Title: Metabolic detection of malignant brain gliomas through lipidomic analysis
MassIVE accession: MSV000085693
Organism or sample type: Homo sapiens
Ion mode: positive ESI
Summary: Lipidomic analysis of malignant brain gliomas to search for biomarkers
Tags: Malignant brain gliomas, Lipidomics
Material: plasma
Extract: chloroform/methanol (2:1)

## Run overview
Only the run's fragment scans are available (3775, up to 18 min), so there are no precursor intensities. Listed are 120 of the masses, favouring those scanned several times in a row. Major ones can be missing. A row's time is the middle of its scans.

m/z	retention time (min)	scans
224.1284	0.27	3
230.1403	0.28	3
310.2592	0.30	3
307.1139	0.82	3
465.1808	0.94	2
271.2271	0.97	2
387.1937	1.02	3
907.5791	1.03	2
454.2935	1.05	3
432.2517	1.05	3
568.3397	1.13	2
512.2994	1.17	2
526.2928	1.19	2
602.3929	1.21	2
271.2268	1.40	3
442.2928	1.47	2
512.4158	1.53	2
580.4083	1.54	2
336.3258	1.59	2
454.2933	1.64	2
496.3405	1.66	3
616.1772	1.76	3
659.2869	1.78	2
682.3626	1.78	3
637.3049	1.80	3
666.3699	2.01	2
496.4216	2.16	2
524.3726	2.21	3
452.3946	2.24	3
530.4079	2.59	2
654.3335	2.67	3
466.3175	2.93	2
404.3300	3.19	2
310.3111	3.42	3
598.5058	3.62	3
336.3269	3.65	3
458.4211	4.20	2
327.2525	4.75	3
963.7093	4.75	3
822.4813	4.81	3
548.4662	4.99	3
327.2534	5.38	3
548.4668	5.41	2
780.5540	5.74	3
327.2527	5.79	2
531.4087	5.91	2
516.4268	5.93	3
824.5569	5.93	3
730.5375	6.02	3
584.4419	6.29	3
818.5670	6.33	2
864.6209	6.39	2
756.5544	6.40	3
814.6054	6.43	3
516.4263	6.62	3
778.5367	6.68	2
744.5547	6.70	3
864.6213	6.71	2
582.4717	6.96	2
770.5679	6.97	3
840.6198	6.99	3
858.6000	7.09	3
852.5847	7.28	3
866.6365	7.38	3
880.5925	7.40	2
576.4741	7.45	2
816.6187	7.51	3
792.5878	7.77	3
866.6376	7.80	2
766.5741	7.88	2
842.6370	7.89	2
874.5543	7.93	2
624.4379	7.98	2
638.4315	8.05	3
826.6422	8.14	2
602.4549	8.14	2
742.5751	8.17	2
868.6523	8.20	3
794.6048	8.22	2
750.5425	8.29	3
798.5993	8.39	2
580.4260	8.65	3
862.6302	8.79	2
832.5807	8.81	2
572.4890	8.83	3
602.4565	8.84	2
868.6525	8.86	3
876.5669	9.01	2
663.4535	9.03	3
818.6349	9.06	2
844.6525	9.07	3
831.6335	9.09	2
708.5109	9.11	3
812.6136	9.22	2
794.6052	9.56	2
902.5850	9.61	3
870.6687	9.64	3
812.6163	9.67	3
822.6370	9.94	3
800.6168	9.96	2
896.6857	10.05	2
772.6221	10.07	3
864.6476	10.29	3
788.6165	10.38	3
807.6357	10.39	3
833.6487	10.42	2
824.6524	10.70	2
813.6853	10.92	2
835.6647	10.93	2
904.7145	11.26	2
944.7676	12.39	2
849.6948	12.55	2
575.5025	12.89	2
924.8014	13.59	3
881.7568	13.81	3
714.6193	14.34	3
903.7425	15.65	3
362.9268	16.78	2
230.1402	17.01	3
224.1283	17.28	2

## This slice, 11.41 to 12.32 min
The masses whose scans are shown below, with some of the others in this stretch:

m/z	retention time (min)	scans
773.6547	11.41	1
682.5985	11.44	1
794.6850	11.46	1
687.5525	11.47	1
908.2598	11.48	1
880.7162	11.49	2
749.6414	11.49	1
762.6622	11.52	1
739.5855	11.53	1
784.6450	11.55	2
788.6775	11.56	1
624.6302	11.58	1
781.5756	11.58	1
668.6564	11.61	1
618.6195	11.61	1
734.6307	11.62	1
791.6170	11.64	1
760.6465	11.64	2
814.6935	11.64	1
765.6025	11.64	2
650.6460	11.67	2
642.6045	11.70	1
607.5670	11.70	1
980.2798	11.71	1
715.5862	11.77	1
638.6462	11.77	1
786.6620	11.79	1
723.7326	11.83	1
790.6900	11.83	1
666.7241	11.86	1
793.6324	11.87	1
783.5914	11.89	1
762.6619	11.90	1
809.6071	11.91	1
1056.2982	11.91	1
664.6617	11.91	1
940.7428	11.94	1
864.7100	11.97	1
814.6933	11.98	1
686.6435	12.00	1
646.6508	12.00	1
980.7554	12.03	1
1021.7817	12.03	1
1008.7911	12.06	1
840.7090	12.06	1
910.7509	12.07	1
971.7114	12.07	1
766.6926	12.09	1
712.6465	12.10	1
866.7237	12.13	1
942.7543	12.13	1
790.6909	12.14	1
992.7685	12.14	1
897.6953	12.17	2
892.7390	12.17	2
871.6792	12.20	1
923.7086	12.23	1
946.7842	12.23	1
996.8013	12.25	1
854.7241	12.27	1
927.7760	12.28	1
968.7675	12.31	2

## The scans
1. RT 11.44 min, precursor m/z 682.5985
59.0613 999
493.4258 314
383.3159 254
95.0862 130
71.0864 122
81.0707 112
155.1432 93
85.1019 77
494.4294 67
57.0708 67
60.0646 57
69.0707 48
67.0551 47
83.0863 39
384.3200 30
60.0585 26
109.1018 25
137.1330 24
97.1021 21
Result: Lipid: TG 38:1 (C41H76O6, [M+NH4]+).
Peaks: 493.4258 C31H57O4+ loss of C10H23NO2 | 383.3159 C23H43O4+ | 155.1432 C10H19O+ | 95.0862 C7H11+ | 85.1019 C6H13+ | 81.0707 C6H9+ | 71.0864 C5H11+ | 69.0707 C5H9+ | 67.0551 C5H7+ | 57.0708 C4H9+

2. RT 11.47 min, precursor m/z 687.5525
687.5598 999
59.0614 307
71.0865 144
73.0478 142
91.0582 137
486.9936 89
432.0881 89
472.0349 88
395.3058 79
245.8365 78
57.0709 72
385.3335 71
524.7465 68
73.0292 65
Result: Elutes with scan 1, and together they fit one molecule, C41H76O6, as [M+NH4]+ there and [M+Na]+ here. That would make the ion C41H76NaO6+.

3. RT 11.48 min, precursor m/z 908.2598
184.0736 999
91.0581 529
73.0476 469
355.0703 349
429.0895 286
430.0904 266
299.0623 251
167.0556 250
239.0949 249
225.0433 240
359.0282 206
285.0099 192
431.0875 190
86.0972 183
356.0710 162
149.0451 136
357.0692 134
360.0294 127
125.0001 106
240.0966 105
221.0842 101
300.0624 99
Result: Likely siloxane background ion. (p = 0.95)

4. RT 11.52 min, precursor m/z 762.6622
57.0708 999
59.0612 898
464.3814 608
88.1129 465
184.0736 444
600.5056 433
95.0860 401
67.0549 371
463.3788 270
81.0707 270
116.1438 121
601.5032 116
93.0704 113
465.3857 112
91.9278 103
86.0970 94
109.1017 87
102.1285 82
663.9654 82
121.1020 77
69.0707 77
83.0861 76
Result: By mass alone: 121.1020 C9H13+, 116.1438 C7H18N+, 109.1017 C8H13+, 102.1285 C6H16N+, 95.0860 C7H11+, 93.0704 C7H9+, 88.1129 C5H14N+, 86.0970 C5H12N+, 83.0861 C6H11+, 81.0707 C6H9+, 69.0707 C5H9+, 67.0549 C5H7+, 59.0612 C2H7N2+, 57.0708 C4H9+. Formula: undetermined. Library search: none.

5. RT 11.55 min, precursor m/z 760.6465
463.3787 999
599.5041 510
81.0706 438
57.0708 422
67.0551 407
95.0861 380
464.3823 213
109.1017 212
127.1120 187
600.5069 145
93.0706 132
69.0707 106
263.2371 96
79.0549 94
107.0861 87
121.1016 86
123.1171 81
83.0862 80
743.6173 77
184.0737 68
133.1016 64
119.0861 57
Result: Level 3: TG 44:4 | C47H82O6 | [M+NH4]+.
Peaks: 743.6173 C47H83O6+ loss of NH3 | 599.5041 C39H67O4+ loss of C8H19NO2 | 463.3787 C29H51O4+ | 263.2371 C18H31O+ | 133.1016 C10H13+ | 127.1120 C8H15O+ | 123.1171 C9H15+ | 121.1016 C9H13+ | 119.0861 C9H11+ | 109.1017 C8H13+ | 107.0861 C8H11+ | 95.0861 C7H11+ | 93.0706 C7H9+ | 83.0862 C6H11+ | 81.0706 C6H9+ | 79.0549 C6H7+ | 69.0707 C5H9+ | 67.0551 C5H7+ | 57.0708 C4H9+

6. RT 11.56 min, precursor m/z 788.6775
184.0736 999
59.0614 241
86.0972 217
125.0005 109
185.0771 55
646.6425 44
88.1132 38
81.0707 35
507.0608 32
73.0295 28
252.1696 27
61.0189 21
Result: By mass alone: 86.0972 C5H12N+, 59.0614 C2H7N2+. Formula: undetermined. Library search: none.

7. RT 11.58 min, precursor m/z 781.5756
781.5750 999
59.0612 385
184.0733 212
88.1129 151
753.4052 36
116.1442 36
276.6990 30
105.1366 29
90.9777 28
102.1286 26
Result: Elutes with scan 5, and the two masses fit one molecule, C47H82O6, as [M+NH4]+ there and [M+K]+ here. From this scan alone: By mass alone: 116.1442 C7H18N+, 102.1286 C6H16N+, 88.1129 C5H14N+, 59.0612 C2H7N2+. Formula: undetermined. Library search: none.

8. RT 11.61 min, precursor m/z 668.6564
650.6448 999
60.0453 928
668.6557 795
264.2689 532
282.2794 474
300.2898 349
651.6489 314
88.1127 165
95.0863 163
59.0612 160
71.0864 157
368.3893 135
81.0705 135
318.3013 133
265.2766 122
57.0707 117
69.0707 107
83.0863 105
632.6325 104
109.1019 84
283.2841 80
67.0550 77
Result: Probably Cer 42:0;O3, C42H85NO4, as [M+H]+. (p = 0.72).
Peaks: 668.6557 precursor | 650.6448 C42H84NO3+ loss of H2O | 368.3893 C24H50NO+ | 318.3013 C18H40NO3+ | 300.2898 C18H38NO2+ | 282.2794 C18H36NO+ | 264.2689 C18H34N+ | 109.1019 C8H13+ | 95.0863 C7H11+ | 88.1127 C5H14N+ | 83.0863 C6H11+ | 81.0705 C6H9+ | 71.0864 C5H11+ | 69.0707 C5H9+ | 67.0550 C5H7+ | 60.0453 C2H6NO+ | 57.0707 C4H9+

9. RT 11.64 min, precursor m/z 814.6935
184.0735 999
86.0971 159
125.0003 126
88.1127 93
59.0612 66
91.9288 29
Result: By mass alone: 88.1127 C5H14N+, 86.0971 C5H12N+, 59.0612 C2H7N2+. Formula: undetermined. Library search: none.

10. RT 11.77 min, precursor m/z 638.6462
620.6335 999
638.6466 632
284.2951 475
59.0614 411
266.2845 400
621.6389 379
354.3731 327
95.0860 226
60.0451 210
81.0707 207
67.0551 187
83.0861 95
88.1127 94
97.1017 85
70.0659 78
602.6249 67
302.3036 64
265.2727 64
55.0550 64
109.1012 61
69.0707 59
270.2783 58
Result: A weak lead: Cer 41:0;O2, C41H83NO3, [M+H]+. (p = 0.61).
Peaks: 638.6466 precursor | 620.6335 C41H82NO2+ loss of H2O | 602.6249 C41H80NO+ loss of 2 H2O | 354.3731 C23H48NO+ | 284.2951 C18H38NO+ | 266.2845 C18H36N+ | 109.1012 C8H13+ | 97.1017 C7H13+ | 95.0860 C7H11+ | 88.1127 C5H14N+ | 83.0861 C6H11+ | 81.0707 C6H9+ | 70.0659 C4H8N+ | 69.0707 C5H9+ | 67.0551 C5H7+ | 60.0451 C2H6NO+ | 55.0550 C4H7+

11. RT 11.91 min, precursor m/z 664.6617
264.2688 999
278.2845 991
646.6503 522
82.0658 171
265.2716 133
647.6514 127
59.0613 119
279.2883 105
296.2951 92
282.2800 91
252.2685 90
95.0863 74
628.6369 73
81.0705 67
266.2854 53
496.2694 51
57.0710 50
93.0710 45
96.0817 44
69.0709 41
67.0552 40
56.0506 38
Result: ceramide; Cer 43:1;O2; C43H85NO3; [M+H]+.
Peaks: 646.6503 C43H84NO2+ loss of H2O | 296.2951 C19H38NO+ | 282.2800 C18H36NO+ | 278.2845 C19H36N+ | 266.2854 C18H36N+ | 264.2688 C18H34N+ | 252.2685 C17H34N+ | 96.0817 C6H10N+ | 95.0863 C7H11+ | 93.0710 C7H9+ | 82.0658 C5H8N+ | 81.0705 C6H9+ | 69.0709 C5H9+ | 57.0710 C4H9+

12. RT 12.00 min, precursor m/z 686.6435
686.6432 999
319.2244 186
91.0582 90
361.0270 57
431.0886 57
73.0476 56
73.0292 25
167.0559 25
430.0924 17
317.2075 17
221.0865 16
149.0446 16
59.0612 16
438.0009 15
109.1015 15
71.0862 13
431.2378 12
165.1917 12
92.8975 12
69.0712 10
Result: Elutes with scan 11, and together they fit one molecule, C43H85NO3, as [M+H]+ there and [M+Na]+ here. The ion is then C43H85NNaO3+.

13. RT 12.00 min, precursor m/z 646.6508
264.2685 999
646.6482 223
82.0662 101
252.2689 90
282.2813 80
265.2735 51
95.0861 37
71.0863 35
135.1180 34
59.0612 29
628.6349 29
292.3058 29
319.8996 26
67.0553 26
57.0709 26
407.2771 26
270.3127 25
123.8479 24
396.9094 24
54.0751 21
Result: ceramide; Cer 18:1;O2/25:0; C43H85NO3; [M+H-H2O]+. Double-bond positions are not determined.
Peaks: 646.6482 precursor | 282.2813 C18H36NO+ | 264.2685 C18H34N+ | 252.2689 C17H34N+ | 82.0662 C5H8N+

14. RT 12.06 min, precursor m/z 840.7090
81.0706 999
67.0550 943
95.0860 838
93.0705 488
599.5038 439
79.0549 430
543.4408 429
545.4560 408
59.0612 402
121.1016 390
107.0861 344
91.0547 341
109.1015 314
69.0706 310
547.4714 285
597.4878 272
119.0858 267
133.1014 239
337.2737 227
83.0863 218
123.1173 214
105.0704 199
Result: Lipid: TG 50:6 (C53H90O6, [M+NH4]+).
Peaks: 599.5038 C39H67O4+ | 597.4878 C39H65O4+ | 547.4714 C35H63O4+ | 545.4560 C35H61O4+ | 543.4408 C35H59O4+ | 337.2737 C21H37O3+ | 133.1014 C10H13+ | 123.1173 C9H15+ | 121.1016 C9H13+ | 119.0858 C9H11+ | 109.1015 C8H13+ | 107.0861 C8H11+ | 105.0704 C8H9+ | 95.0860 C7H11+ | 93.0705 C7H9+ | 91.0547 C7H7+ | 83.0863 C6H11+ | 81.0706 C6H9+ | 79.0549 C6H7+ | 69.0706 C5H9+ | 67.0550 C5H7+

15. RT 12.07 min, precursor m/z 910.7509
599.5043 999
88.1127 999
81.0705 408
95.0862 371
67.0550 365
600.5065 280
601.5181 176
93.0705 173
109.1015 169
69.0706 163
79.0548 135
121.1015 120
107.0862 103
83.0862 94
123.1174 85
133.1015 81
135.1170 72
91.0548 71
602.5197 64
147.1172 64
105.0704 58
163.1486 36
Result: Ion formula C57H100NO7+; adduct and structure open. (p = 0.90).
Peaks: 601.5181 C39H69O4+ | 599.5043 C39H67O4+ | 147.1172 C11H15+ | 135.1170 C10H15+ | 133.1015 C10H13+ | 123.1174 C9H15+ | 121.1015 C9H13+ | 109.1015 C8H13+ | 107.0862 C8H11+ | 105.0704 C8H9+ | 95.0862 C7H11+ | 93.0705 C7H9+ | 91.0548 C7H7+ | 83.0862 C6H11+ | 81.0705 C6H9+ | 79.0548 C6H7+ | 69.0706 C5H9+ | 67.0550 C5H7+

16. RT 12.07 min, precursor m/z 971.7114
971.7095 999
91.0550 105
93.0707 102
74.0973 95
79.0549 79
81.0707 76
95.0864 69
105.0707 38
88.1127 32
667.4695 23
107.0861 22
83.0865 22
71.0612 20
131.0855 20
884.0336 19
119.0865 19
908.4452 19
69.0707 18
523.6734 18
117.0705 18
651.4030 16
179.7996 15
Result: Best ion formula, uncertain: C63H96NaO6+.
Peaks: 971.7095 precursor | 667.4695 C43H64NaO4+ | 651.4030 C41H56NaO5+ | 131.0855 C10H11+ | 119.0865 C9H11+ | 117.0705 C9H9+ | 107.0861 C8H11+ | 105.0707 C8H9+ | 95.0864 C7H11+ | 93.0707 C7H9+ | 91.0550 C7H7+ | 83.0865 C6H11+ | 81.0707 C6H9+ | 79.0549 C6H7+ | 69.0707 C5H9+

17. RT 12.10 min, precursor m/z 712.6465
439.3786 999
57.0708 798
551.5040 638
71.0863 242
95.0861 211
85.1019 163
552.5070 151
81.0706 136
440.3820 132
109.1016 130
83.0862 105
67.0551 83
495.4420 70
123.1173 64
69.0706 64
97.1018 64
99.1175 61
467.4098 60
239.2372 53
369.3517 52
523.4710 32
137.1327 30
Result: Lipid: TG 40:0 (C43H82O6, [M+NH4]+).
Peaks: 551.5040 C35H67O4+ loss of C8H19NO2 | 495.4420 C31H59O4+ | 467.4098 C29H55O4+ | 439.3786 C27H51O4+ | 369.3517 C27H45+ | 239.2372 C16H31O+ | 123.1173 C9H15+ | 109.1016 C8H13+ | 99.1175 C7H15+ | 97.1018 C7H13+ | 95.0861 C7H11+ | 85.1019 C6H13+ | 83.0862 C6H11+ | 81.0706 C6H9+ | 71.0863 C5H11+ | 69.0706 C5H9+ | 67.0551 C5H7+ | 57.0708 C4H9+

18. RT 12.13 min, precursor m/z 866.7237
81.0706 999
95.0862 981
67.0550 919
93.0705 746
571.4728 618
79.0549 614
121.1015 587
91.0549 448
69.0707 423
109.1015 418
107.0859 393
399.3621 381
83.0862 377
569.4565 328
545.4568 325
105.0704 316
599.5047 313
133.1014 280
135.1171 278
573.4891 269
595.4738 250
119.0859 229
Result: Lipid: TG 52:7 (C55H92O6, [M+NH4]+).
Peaks: 599.5047 C39H67O4+ | 595.4738 C39H63O4+ | 573.4891 C37H65O4+ | 571.4728 C37H63O4+ | 569.4565 C37H61O4+ | 545.4568 C35H61O4+ | 399.3621 C28H47O+ | 135.1171 C10H15+ | 133.1014 C10H13+ | 121.1015 C9H13+ | 119.0859 C9H11+ | 109.1015 C8H13+ | 107.0859 C8H11+ | 105.0704 C8H9+ | 95.0862 C7H11+ | 93.0705 C7H9+ | 91.0549 C7H7+ | 83.0862 C6H11+ | 81.0706 C6H9+ | 79.0549 C6H7+ | 69.0707 C5H9+ | 67.0550 C5H7+

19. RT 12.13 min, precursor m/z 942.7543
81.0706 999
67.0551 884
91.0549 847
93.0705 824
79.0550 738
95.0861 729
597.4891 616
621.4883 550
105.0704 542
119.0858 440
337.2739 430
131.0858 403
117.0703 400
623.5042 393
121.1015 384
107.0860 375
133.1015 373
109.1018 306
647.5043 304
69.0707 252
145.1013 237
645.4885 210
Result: Lipid: TG 58:11 (C61H96O6, [M+NH4]+).
Peaks: 647.5043 C43H67O4+ | 645.4885 C43H65O4+ | 623.5042 C41H67O4+ | 621.4883 C41H65O4+ | 597.4891 C39H65O4+ | 337.2739 C21H37O3+ | 145.1013 C11H13+ | 133.1015 C10H13+ | 131.0858 C10H11+ | 121.1015 C9H13+ | 119.0858 C9H11+ | 117.0703 C9H9+ | 109.1018 C8H13+ | 107.0860 C8H11+ | 105.0704 C8H9+ | 95.0861 C7H11+ | 93.0705 C7H9+ | 91.0549 C7H7+ | 81.0706 C6H9+ | 79.0550 C6H7+ | 69.0707 C5H9+ | 67.0551 C5H7+

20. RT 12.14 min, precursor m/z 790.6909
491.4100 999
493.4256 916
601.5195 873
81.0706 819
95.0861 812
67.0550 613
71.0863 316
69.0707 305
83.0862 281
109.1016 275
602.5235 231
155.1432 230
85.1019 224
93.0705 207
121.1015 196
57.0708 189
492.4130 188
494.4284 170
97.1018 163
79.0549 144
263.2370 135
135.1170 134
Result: Lipid: TG 46:3 (C49H88O6, [M+NH4]+).
Peaks: 601.5195 C39H69O4+ loss of C10H23NO2 | 493.4256 C31H57O4+ | 491.4100 C31H55O4+ | 263.2370 C18H31O+ | 155.1432 C10H19O+ | 135.1170 C10H15+ | 121.1015 C9H13+ | 109.1016 C8H13+ | 97.1018 C7H13+ | 95.0861 C7H11+ | 93.0705 C7H9+ | 85.1019 C6H13+ | 83.0862 C6H11+ | 81.0706 C6H9+ | 79.0549 C6H7+ | 71.0863 C5H11+ | 69.0707 C5H9+ | 67.0550 C5H7+ | 57.0708 C4H9+

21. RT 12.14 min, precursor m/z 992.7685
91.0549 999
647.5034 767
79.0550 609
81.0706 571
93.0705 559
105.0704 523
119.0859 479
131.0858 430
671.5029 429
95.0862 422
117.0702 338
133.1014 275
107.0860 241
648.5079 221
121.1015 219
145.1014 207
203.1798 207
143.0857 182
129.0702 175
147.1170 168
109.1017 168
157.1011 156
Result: Lipid: TG 62:14 (C65H98O6, [M+NH4]+).
Peaks: 671.5029 C45H67O4+ | 647.5034 C43H67O4+ | 203.1798 C15H23+ | 157.1011 C12H13+ | 147.1170 C11H15+ | 145.1014 C11H13+ | 143.0857 C11H11+ | 133.1014 C10H13+ | 131.0858 C10H11+ | 129.0702 C10H9+ | 121.1015 C9H13+ | 119.0859 C9H11+ | 117.0702 C9H9+ | 109.1017 C8H13+ | 107.0860 C8H11+ | 105.0704 C8H9+ | 95.0862 C7H11+ | 93.0705 C7H9+ | 91.0549 C7H7+ | 81.0706 C6H9+ | 79.0550 C6H7+

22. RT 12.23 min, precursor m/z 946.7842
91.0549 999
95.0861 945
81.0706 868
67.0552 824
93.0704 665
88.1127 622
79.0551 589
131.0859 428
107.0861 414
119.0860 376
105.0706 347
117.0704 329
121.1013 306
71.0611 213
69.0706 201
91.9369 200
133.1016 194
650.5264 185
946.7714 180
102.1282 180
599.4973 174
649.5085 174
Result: By mass alone: 133.1016 C10H13+, 131.0859 C10H11+, 121.1013 C9H13+, 119.0860 C9H11+, 117.0704 C9H9+, 107.0861 C8H11+, 105.0706 C8H9+, 102.1282 C6H16N+, 95.0861 C7H11+, 93.0704 C7H9+, 91.0549 C7H7+, 88.1127 C5H14N+, 81.0706 C6H9+, 79.0551 C6H7+, 71.0611 C3H7N2+, 69.0706 C5H9+, 67.0552 C5H7+. Possible markers: 91.0549 (benzyl or tropylium). Formula: undetermined. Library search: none.

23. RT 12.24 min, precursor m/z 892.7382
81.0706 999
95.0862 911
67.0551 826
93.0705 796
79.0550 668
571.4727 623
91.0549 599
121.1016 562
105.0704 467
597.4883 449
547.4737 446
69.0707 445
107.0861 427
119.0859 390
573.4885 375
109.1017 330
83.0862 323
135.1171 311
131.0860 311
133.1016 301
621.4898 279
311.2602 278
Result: Ion formula C57H98NO6+; adduct and structure open. (p = 1.00).
Peaks: 621.4898 C41H65O4+ | 597.4883 C39H65O4+ | 573.4885 C37H65O4+ | 571.4727 C37H63O4+ | 547.4737 C35H63O4+ | 311.2602 C19H35O3+ | 135.1171 C10H15+ | 133.1016 C10H13+ | 131.0860 C10H11+ | 121.1016 C9H13+ | 119.0859 C9H11+ | 109.1017 C8H13+ | 107.0861 C8H11+ | 105.0704 C8H9+ | 95.0862 C7H11+ | 93.0705 C7H9+ | 91.0549 C7H7+ | 83.0862 C6H11+ | 81.0706 C6H9+ | 79.0550 C6H7+ | 69.0707 C5H9+ | 67.0551 C5H7+

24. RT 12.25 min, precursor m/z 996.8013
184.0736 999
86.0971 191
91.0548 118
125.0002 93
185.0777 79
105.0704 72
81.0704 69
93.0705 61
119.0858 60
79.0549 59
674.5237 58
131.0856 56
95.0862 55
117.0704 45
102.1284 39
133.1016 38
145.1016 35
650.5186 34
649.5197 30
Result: By mass alone: 131.0856 C10H11+, 119.0858 C9H11+, 105.0704 C8H9+, 95.0862 C7H11+, 93.0705 C7H9+, 91.0548 C7H7+, 86.0971 C5H12N+, 81.0704 C6H9+, 79.0549 C6H7+. Formula: undetermined. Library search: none.

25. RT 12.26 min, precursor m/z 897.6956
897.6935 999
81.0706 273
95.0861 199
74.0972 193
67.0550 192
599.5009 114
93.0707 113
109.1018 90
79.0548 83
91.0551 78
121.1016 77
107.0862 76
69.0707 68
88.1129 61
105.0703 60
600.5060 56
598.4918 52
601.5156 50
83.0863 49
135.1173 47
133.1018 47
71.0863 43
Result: Best ion formula, uncertain: C57H94NaO6+.
Peaks: 897.6935 precursor | 601.5156 C37H70NaO4+ | 599.5009 C37H68NaO4+ | 135.1173 C10H15+ | 133.1018 C10H13+ | 121.1016 C9H13+ | 109.1018 C8H13+ | 107.0862 C8H11+ | 105.0703 C8H9+ | 95.0861 C7H11+ | 93.0707 C7H9+ | 91.0551 C7H7+ | 83.0863 C6H11+ | 81.0706 C6H9+ | 79.0548 C6H7+ | 71.0863 C5H11+ | 69.0707 C5H9+ | 67.0550 C5H7+

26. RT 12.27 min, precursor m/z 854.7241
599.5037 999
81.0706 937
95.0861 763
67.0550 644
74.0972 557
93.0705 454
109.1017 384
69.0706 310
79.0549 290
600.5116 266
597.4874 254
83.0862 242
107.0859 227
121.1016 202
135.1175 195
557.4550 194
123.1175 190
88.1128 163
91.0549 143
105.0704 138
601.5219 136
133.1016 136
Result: Ion formula C54H96NO6+; adduct and structure open. (p = 0.98).
Peaks: 601.5219 C39H69O4+ | 600.5116 C39H68O4+• | 599.5037 C39H67O4+ | 597.4874 C39H65O4+ | 135.1175 C10H15+ | 133.1016 C10H13+ | 123.1175 C9H15+ | 121.1016 C9H13+ | 109.1017 C8H13+ | 107.0859 C8H11+ | 105.0704 C8H9+ | 95.0861 C7H11+ | 93.0705 C7H9+ | 91.0549 C7H7+ | 83.0862 C6H11+ | 81.0706 C6H9+ | 79.0549 C6H7+ | 69.0706 C5H9+ | 67.0550 C5H7+

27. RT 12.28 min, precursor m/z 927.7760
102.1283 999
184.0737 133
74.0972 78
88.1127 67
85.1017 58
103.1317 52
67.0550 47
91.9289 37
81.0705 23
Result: Best ion formula, uncertain: C57H103N2O7+. This ion alone may not settle the call. (p = 0.66).
Peaks: 102.1283 C6H16N+ | 88.1127 C5H14N+ | 85.1017 C6H13+ | 74.0972 C4H12N+ | 67.0550 C5H7+

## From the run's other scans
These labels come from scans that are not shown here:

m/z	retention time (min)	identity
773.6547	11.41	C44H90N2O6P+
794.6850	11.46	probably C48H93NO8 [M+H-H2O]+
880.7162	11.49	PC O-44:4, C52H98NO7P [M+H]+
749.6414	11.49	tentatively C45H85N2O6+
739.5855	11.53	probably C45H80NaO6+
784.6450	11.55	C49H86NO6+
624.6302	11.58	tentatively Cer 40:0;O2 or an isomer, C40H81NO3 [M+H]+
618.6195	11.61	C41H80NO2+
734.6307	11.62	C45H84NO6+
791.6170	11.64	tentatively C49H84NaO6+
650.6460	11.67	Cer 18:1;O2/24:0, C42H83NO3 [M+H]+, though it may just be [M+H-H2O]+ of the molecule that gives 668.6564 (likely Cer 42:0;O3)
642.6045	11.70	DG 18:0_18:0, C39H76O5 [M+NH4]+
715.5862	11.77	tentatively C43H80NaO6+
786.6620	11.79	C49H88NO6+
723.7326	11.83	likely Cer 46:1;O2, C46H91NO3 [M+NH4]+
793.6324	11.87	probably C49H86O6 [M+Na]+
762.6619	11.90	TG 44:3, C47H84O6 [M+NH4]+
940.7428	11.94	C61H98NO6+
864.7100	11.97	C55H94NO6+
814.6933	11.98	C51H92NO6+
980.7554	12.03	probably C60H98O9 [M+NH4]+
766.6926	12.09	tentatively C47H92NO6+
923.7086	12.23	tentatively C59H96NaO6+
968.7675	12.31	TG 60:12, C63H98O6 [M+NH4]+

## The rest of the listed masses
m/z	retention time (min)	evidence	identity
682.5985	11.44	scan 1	TG 38:1, C41H76O6 [M+NH4]+
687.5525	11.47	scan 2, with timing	probably [M+Na]+ of the molecule that gives 682.5985 (TG 38:1)
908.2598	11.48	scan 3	probably a siloxane background ion
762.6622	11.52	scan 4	unassigned
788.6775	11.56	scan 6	unassigned
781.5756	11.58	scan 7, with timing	probably [M+K]+ of the molecule that gives 760.6465 (TG 44:4)
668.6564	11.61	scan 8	likely Cer 42:0;O3, C42H85NO4 [M+H]+
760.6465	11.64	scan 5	TG 44:4, C47H82O6 [M+NH4]+
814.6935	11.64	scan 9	unassigned
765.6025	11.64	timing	probably [M+Na]+ of the molecule that gives 760.6465 (TG 44:4)
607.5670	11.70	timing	probably [M+H-H2O]+ of the molecule that gives 642.6045 (DG 18:0_18:0)
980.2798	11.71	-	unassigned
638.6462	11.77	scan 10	tentatively Cer 41:0;O2, C41H83NO3 [M+H]+
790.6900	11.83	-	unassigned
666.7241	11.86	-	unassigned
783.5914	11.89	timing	probably [M+K]+ of the molecule that gives 762.6619 (TG 44:3)
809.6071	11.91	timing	probably [M+K]+ of the molecule that gives 793.6324 (C49H86O6)
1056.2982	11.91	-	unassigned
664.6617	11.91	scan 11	Cer 43:1;O2, C43H85NO3 [M+H]+
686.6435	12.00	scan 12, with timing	probably [M+Na]+ of the molecule that gives 664.6617 (Cer 43:1;O2)
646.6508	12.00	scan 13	Cer 18:1;O2/25:0, C43H85NO3 [M+H-H2O]+
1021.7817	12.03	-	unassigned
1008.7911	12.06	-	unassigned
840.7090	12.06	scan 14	TG 50:6, C53H90O6 [M+NH4]+
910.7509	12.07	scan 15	C57H100NO7+
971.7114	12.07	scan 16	tentatively C63H96NaO6+
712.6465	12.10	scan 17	TG 40:0, C43H82O6 [M+NH4]+
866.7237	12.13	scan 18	TG 52:7, C55H92O6 [M+NH4]+
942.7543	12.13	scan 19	TG 58:11, C61H96O6 [M+NH4]+
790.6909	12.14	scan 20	TG 46:3, C49H88O6 [M+NH4]+
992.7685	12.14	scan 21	TG 62:14, C65H98O6 [M+NH4]+
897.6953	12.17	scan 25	tentatively C57H94NaO6+
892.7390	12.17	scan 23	C57H98NO6+
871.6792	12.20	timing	probably [M+Na]+ of the molecule that gives 866.7237 (TG 52:7)
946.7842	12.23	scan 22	unassigned
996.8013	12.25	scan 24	unassigned
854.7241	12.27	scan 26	C54H96NO6+
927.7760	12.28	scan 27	tentatively C57H103N2O7+

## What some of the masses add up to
- At 11.44 min, 2 masses probably come from one molecule, TG 38:1 (C41H76O6): 682.5985 [M+NH4]+ and 687.5525 [M+Na]+.
- At 11.64 min, 3 masses probably come from one molecule, TG 44:4 (C47H82O6): 760.6465 [M+NH4]+, 765.6025 [M+Na]+ and 781.5756 [M+K]+.
- At 11.70 min, 2 masses probably come from one molecule, DG 18:0_18:0 (C39H76O5): 642.6045 [M+NH4]+ and 607.5670 [M+H-H2O]+.
- At 11.87 min, 2 masses probably come from one molecule, C49H86O6: 793.6324 [M+Na]+ and 809.6071 [M+K]+.
- At 11.90 min, 2 masses probably come from one molecule, TG 44:3 (C47H84O6): 762.6619 [M+NH4]+ and 783.5914 [M+K]+.
- At 11.91 min, 2 masses probably come from one molecule, Cer 43:1;O2 (C43H85NO3): 664.6617 [M+H]+ and 686.6435 [M+Na]+.
- At 12.13 min, 2 masses probably come from one molecule, TG 52:7 (C55H92O6): 866.7237 [M+NH4]+ and 871.6792 [M+Na]+.